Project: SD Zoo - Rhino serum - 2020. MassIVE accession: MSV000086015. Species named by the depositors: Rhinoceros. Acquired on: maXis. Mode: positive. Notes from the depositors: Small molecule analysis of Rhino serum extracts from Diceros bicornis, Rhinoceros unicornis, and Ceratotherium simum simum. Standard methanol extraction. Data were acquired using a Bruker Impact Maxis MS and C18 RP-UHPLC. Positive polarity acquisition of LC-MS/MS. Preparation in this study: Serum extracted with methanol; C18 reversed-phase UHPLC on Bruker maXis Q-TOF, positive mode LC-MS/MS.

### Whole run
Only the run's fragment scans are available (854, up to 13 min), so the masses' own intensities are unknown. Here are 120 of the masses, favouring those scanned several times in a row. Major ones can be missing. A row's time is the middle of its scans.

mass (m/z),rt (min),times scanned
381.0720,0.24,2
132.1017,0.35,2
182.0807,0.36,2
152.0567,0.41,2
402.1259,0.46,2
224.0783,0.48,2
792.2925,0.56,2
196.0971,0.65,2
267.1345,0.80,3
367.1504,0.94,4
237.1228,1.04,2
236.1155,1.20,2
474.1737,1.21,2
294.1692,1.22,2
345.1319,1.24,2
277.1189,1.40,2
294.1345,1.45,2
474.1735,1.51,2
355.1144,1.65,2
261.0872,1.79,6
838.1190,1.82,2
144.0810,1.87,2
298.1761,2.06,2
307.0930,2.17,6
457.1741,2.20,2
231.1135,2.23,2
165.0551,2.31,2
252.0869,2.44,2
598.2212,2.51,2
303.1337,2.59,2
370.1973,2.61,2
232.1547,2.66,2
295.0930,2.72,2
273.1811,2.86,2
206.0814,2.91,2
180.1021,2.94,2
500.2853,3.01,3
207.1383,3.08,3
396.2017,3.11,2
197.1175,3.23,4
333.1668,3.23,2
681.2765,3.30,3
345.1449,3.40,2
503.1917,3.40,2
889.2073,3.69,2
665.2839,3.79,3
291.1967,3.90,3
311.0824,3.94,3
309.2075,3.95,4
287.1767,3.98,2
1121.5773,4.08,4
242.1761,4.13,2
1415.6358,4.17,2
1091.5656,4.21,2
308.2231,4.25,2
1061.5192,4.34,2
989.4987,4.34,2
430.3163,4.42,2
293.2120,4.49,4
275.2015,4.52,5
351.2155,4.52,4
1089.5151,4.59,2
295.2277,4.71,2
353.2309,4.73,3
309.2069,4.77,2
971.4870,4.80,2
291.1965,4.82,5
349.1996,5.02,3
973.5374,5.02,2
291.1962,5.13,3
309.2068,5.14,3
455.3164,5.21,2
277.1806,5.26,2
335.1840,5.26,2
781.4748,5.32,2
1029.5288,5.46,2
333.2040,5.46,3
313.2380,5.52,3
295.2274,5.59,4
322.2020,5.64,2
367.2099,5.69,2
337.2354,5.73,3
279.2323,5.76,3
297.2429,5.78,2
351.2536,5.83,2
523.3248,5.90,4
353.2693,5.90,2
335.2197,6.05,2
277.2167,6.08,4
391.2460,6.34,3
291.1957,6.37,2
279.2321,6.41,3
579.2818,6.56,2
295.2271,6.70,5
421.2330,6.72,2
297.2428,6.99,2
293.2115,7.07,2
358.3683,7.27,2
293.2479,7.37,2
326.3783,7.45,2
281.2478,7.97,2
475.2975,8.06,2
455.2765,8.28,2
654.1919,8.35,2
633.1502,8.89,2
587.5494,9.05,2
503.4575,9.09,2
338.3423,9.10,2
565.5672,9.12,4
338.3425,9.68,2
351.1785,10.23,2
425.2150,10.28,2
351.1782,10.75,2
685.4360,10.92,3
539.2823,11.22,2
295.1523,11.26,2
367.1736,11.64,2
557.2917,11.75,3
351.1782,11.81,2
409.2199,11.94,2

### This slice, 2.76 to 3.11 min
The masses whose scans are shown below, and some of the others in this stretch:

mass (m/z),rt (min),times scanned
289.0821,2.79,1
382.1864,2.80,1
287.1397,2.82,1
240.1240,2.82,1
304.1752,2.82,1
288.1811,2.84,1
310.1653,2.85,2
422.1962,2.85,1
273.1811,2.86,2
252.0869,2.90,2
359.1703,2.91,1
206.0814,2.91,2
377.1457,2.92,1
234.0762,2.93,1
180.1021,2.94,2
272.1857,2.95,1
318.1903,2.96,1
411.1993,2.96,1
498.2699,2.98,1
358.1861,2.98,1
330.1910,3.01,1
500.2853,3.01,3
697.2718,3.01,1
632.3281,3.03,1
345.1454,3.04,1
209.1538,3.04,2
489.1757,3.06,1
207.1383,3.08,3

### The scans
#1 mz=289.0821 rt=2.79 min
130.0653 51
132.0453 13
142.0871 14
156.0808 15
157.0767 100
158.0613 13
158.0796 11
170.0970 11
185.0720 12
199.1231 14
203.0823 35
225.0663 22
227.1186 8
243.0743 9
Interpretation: C14H13N2O5+; most likely C14H12N2O5 as [M+H]+. No structure assigned.
Peak assignments: 130.0653 C9H8N+; 132.0453 C8H6NO+; 156.0808 C11H10N+; 157.0767 C10H9N2+; 158.0613 C10H8NO+; 170.0970 C12H12N+; 185.0720 C11H9N2O+; 203.0823 C11H11N2O2+ (C3H2O3 lost); 225.0663 C13H9N2O2+ (CH2O2 + H2O lost)

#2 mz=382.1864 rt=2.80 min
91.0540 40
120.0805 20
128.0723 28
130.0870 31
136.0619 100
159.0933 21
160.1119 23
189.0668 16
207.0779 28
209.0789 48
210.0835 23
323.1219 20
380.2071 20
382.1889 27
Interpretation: Small ions: 91.0540 C7H7+. No confident formula. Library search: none.

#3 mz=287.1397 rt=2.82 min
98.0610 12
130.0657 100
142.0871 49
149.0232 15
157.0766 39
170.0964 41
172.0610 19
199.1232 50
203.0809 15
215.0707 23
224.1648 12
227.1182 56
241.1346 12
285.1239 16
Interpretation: C16H19N2O3+; most likely C16H18N2O3 as [M+H]+. No structure assigned.
Peak assignments: 98.0610 C5H8NO+; 130.0657 C9H8N+; 142.0871 C7H12NO2+; 149.0232 C8H5O3+; 157.0766 C10H9N2+; 170.0964 C12H12N+; 199.1232 C13H15N2+ (C3H4O3 lost); 215.0707 C13H11O3+ (C3H8N2 lost); 227.1182 C14H15N2O+ (C2H4O2 lost); 241.1346 C15H17N2O+ (CH2O2 lost)

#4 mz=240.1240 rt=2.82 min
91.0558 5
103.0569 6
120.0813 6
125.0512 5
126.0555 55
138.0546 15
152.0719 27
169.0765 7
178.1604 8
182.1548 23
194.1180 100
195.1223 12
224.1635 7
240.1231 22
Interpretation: C12H18NO4+; most likely C12H17NO4 as [M+H]+. No structure assigned. Likely class: Carboxylic acids and derivatives.
Peak assignments: 120.0813 C8H10N+; 126.0555 C6H8NO2+; 138.0546 C7H8NO2+; 152.0719 C8H10NO2+ (C4H8O2 lost); 194.1180 C11H16NO2+ (CH2O2 lost); 240.1231 C12H18NO4+ precursor

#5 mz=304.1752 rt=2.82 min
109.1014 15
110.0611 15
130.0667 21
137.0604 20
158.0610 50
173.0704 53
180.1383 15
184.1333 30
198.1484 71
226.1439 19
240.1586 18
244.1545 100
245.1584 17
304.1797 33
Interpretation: Tentative composition C14H26NO6+.
Peak assignments: 109.1014 C8H13+; 110.0611 C6H8NO+; 130.0667 C9H8N+; 137.0604 C8H9O2+; 158.0610 C10H8NO+; 180.1383 C11H18NO+; 184.1333 C10H18NO2+; 198.1484 C11H20NO2+; 226.1439 C12H20NO3+ (C2H6O3 lost); 244.1545 C12H22NO4+ (C2H4O2 lost); 304.1797 C14H26NO6+ precursor

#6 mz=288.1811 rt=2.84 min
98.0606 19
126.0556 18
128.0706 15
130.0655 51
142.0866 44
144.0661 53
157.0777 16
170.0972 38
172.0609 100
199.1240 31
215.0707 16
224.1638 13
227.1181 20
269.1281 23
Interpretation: Tentative composition C14H26NO5+. This scan alone may not settle the call.
Peak assignments: 98.0606 C5H8NO+; 126.0556 C6H8NO2+; 128.0706 C6H10NO2+; 130.0655 C9H8N+; 142.0866 C7H12NO2+; 144.0661 C6H10NO3+; 170.0972 C12H12N+; 172.0609 C7H10NO4+

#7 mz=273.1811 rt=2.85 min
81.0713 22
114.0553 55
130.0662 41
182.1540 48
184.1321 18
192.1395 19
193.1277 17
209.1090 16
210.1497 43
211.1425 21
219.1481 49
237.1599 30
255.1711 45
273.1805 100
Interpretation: Tentative composition C13H25N2O4+. This scan alone may not settle the call.
Peak assignments: 81.0713 C6H9+; 114.0553 C5H8NO2+; 130.0662 C9H8N+; 182.1540 C11H20NO+ (C2H5NO3 lost); 192.1395 C12H18NO+; 210.1497 C12H20NO2+ (CH5NO2 lost); 237.1599 C13H21N2O2+ (2 H2O lost); 255.1711 C13H23N2O3+ (H2O lost); 273.1805 C13H25N2O4+ precursor

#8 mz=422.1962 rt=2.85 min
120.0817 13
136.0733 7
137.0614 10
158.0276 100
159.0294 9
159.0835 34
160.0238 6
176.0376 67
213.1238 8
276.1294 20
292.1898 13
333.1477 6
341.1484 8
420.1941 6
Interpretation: Tentative composition C17H32N3O7S+. This scan alone may not settle the call.
Peak assignments: 120.0817 C8H10N+; 137.0614 C8H9O2+; 158.0276 C6H8NO2S+; 160.0238 C5H6NO5+; 213.1238 C10H17N2O3+; 276.1294 C12H22NO4S+; 333.1477 C14H25N2O5S+ (C3H7NO2 lost)

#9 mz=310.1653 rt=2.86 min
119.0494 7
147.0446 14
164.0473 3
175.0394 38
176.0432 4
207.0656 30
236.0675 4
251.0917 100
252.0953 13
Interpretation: C16H24NO5, seen as [M]+. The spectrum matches Sinapine, COc1cc(C=CC(=O)OCC[N+](C)(C)C)cc(OC)c1O (MSI level 2). (Phenylpropanoids and polyketides / Cinnamic acids and derivatives).
Peak assignments: 119.0494 C8H7O+; 147.0446 C9H7O2+ coumaroyl acylium; 207.0656 C11H11O4+ (*C(=O)C=Cc1cc(OC)c(O)c(OC)c1); 251.0917 C13H15O5+ (*CCOC(=O)C=Cc1cc(OC)c(O)c(OC)c1)

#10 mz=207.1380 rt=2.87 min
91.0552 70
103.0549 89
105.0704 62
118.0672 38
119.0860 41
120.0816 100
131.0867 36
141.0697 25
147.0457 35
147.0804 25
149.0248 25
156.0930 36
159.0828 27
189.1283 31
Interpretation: Neutral losses: H2O to 189.1283. Small ions: 131.0867 C10H11+, 119.0860 C9H11+, 105.0704 C8H9+, 103.0549 C8H7+, 91.0552 C7H7+. No confident formula. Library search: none.

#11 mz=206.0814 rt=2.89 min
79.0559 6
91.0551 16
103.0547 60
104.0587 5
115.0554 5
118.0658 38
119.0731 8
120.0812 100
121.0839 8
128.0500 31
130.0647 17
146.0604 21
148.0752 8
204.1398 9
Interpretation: Ion formula C11H12NO3+; adduct and structure open. This scan alone may not settle the call.
Candidates for C11H11NO3 [M+H]+, with the chance of each: Indolelactic acid, O=C(O)C(O)Cc1c[nH]c2ccccc12: 0.25; something else: 0.75
Peak assignments: 91.0551 C7H7+; 103.0547 C8H7+; 115.0554 C9H7+ (C2H5NO3 lost); 118.0658 C8H8N+ (C3H4O3 lost); 120.0812 C8H10N+ (C3H2O3 lost); 128.0500 C9H6N+ (C2H6O3 lost); 130.0647 C9H8N+ (C2H4O3 lost); 146.0604 C9H8NO+ (C2H4O2 lost)

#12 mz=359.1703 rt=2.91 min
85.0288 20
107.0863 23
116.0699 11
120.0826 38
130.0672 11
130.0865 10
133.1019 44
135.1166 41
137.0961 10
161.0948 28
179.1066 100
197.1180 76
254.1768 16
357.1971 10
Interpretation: Tentatively Sinapoylagmatine, COc1cc(C=CC(=O)NCCCCN=C(N)N)cc(OC)c1O or a related isomer (C16H24N4O4, [M+Na]+). Another ion of the same compound would help confirm this.
Peak assignments: 85.0288 C4H5O2+; 107.0863 C8H11+; 130.0865 C6H12NO2+; 133.1019 C10H13+; 135.1166 C10H15+; 137.0961 C9H13O+; 161.0948 C9H14NaO+; 179.1066 C11H15O2+; 197.1180 C11H17O3+; 254.1768 C14H24NO3+

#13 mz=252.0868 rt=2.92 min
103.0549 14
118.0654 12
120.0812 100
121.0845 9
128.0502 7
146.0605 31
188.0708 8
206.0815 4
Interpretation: [M+H]+ of C12H13NO5; best candidate, uncertain: n-carboxyacetyl-d-phenylalanine, O=C(O)CC(=O)NC(Cc1ccccc1)C(=O)O.
Candidates for C12H13NO5 [M+H]+, with the chance of each: n-carboxyacetyl-d-phenylalanine, O=C(O)CC(=O)NC(Cc1ccccc1)C(=O)O: 0.52; something else: 0.48
Peak assignments: 103.0549 C8H7+; 118.0654 C8H8N+; 120.0812 C8H10N+; 128.0502 C9H6N+; 146.0605 C9H8NO+; 188.0708 C11H10NO2+ (CH2O2 + H2O lost); 206.0815 C11H12NO3+ (CH2O2 lost)

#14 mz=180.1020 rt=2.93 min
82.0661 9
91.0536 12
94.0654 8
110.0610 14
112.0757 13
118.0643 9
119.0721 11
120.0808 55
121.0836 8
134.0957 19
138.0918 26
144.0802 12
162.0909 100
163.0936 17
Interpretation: C10H14NO2+; most likely C10H13NO2 as [M+H]+. No structure assigned.

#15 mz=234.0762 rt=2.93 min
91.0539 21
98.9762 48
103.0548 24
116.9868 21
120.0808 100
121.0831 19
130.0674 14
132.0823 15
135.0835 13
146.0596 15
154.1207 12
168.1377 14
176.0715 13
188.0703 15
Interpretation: Tentative composition C12H12NO4+.
Peak assignments: 91.0539 C7H7+; 103.0548 C8H7+; 120.0808 C8H10N+; 132.0823 C9H10N+; 176.0715 C10H10NO2+ (C2H2O2 lost); 188.0703 C11H10NO2+ (CH2O2 lost)

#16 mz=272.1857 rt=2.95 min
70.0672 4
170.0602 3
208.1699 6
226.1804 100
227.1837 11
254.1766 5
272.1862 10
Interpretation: C14H26NO4+; most likely C14H25NO4 as [M+H]+. No structure assigned. Likely class: Carboxylic acids and derivatives.
Peak assignments: 208.1699 C13H22NO+ (CH2O2 + H2O lost); 226.1804 C13H24NO2+ (CH2O2 lost); 254.1766 C14H24NO3+ (H2O lost); 272.1862 C14H26NO4+ precursor

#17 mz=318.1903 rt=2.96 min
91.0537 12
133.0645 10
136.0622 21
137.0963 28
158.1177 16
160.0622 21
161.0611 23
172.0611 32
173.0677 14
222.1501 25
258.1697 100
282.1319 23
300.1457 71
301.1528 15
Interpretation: Neutral losses: C2H4O2 to 258.1697. No confident formula. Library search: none.

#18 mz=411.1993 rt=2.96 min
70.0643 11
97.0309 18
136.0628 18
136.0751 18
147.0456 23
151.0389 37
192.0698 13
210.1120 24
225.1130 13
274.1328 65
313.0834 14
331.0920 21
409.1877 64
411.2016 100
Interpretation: No confident formula. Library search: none.

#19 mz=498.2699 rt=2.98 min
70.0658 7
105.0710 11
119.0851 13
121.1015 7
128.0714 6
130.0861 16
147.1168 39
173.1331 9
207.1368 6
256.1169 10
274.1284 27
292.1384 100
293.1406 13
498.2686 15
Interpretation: Small ions: 173.1331 C13H17+, 147.1168 C11H15+, 121.1015 C9H13+, 105.0710 C8H9+, 70.0658 C4H8N+. No confident formula. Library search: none.

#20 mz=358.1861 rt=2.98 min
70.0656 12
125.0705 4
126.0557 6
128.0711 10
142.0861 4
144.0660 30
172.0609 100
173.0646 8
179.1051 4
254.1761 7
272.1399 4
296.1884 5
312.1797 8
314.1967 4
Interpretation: Small ions: 144.0660 C6H10NO3+, 70.0656 C4H8N+. No confident formula. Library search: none.

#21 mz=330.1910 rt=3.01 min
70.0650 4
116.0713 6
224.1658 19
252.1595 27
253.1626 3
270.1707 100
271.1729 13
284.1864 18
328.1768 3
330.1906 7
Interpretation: C16H28NO6+; most likely C16H27NO6 as [M+H]+. No structure assigned. Likely class: Carboxylic acids and derivatives.
Peak assignments: 116.0713 C5H10NO2+; 224.1658 C13H22NO2+; 252.1595 C14H22NO3+ (C2H6O3 lost); 270.1707 C14H24NO4+ (C2H4O2 lost); 284.1864 C15H26NO4+ (CH2O2 lost); 330.1906 C16H28NO6+ precursor

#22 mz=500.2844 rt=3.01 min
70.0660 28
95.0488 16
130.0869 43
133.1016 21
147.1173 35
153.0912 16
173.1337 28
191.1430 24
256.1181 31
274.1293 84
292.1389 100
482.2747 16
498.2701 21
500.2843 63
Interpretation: Neutral losses: H2O to 482.2747. Tentative formulas, best first: C25H42NO9+, score 0.78; C23H43NNaO9+, score 0.13. If C25H42NO9+: assigned ions: 482.2747 C25H40NO8+, 292.1389 C12H22NO7+, 274.1293 C12H20NO6+, 256.1181 C12H18NO5+, 191.1430 C13H19O+, 173.1337 C13H17+, 153.0912 C9H13O2+, 147.1173 C11H15+, 133.1016 C10H13+, 130.0869 C6H12NO2+, 95.0488 C6H7O+, 70.0660 C4H8N+. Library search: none.

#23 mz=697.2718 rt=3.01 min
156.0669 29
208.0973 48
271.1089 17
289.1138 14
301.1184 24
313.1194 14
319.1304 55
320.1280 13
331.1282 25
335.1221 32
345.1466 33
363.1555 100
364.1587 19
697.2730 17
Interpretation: Small ions: 156.0669 C7H10NO3+. No confident formula. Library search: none.

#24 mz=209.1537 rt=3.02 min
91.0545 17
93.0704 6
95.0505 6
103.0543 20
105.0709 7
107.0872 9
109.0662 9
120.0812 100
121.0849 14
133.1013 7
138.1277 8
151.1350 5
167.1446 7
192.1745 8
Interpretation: Small ions: 167.1446 C11H19O+, 138.1277 C9H16N+, 133.1013 C10H13+, 109.0662 C7H9O+, 105.0709 C8H9+, 95.0505 C6H7O+, 93.0704 C7H9+, 91.0545 C7H7+. No confident formula. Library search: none.

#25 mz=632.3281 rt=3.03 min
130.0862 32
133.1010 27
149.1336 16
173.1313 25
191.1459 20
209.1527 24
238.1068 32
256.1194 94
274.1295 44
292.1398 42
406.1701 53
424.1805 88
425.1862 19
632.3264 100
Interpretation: Small ions: 149.1336 C11H17+. No confident formula. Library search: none.

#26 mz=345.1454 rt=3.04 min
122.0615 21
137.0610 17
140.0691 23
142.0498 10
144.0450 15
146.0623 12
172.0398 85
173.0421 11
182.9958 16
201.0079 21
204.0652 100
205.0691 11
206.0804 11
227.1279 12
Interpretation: Tentative composition C18H21N2O5+.
Peak assignments: 122.0615 C7H8NO+; 137.0610 C8H9O2+; 142.0498 C6H8NO3+; 144.0450 C9H6NO+; 172.0398 C10H6NO2+; 204.0652 C11H10NO3+

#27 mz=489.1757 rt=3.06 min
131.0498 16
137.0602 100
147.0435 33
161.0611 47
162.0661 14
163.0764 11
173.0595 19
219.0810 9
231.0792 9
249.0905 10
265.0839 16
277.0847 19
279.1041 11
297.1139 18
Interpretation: Ion formula C25H29O10+; adduct and structure open.
Peak assignments: 131.0498 C9H7O+; 137.0602 C8H9O2+; 161.0611 C10H9O2+; 163.0764 C10H11O2+; 173.0595 C11H9O2+; 219.0810 C16H11O+; 249.0905 C17H13O2+; 279.1041 C18H15O3+; 297.1139 C18H17O4+

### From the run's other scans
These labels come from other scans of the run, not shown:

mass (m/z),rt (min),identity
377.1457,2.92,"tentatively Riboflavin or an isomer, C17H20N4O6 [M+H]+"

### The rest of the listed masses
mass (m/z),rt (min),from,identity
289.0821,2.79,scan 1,probably C14H12N2O5 [M+H]+
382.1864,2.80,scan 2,unknown
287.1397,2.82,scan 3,probably C16H18N2O3 [M+H]+
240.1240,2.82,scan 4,probably C12H17NO4 [M+H]+
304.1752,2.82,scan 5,tentatively C14H26NO6+
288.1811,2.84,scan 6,tentatively C14H26NO5+
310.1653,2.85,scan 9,"putatively Sinapine, C16H24NO5 [M]+"
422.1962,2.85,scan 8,tentatively C17H32N3O7S+
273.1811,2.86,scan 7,tentatively C13H25N2O4+
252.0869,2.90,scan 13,"tentatively n-carboxyacetyl-d-phenylalanine, C12H13NO5 [M+H]+"
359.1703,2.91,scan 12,"tentatively Sinapoylagmatine or an isomer, C16H24N4O4 [M+Na]+"
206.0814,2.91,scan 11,probably C11H12NO3+
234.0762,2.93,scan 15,tentatively C12H12NO4+
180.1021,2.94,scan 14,probably C10H13NO2 [M+H]+
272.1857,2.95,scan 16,probably C14H25NO4 [M+H]+
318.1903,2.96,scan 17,unknown
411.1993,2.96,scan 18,unknown
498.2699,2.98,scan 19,unknown
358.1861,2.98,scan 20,unknown
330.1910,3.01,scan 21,probably C16H27NO6 [M+H]+
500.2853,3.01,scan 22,unknown
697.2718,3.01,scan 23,unknown
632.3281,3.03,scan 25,unknown
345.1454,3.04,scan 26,tentatively C18H21N2O5+
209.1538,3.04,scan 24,unknown
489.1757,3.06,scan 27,C25H29O10+
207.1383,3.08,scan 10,unknown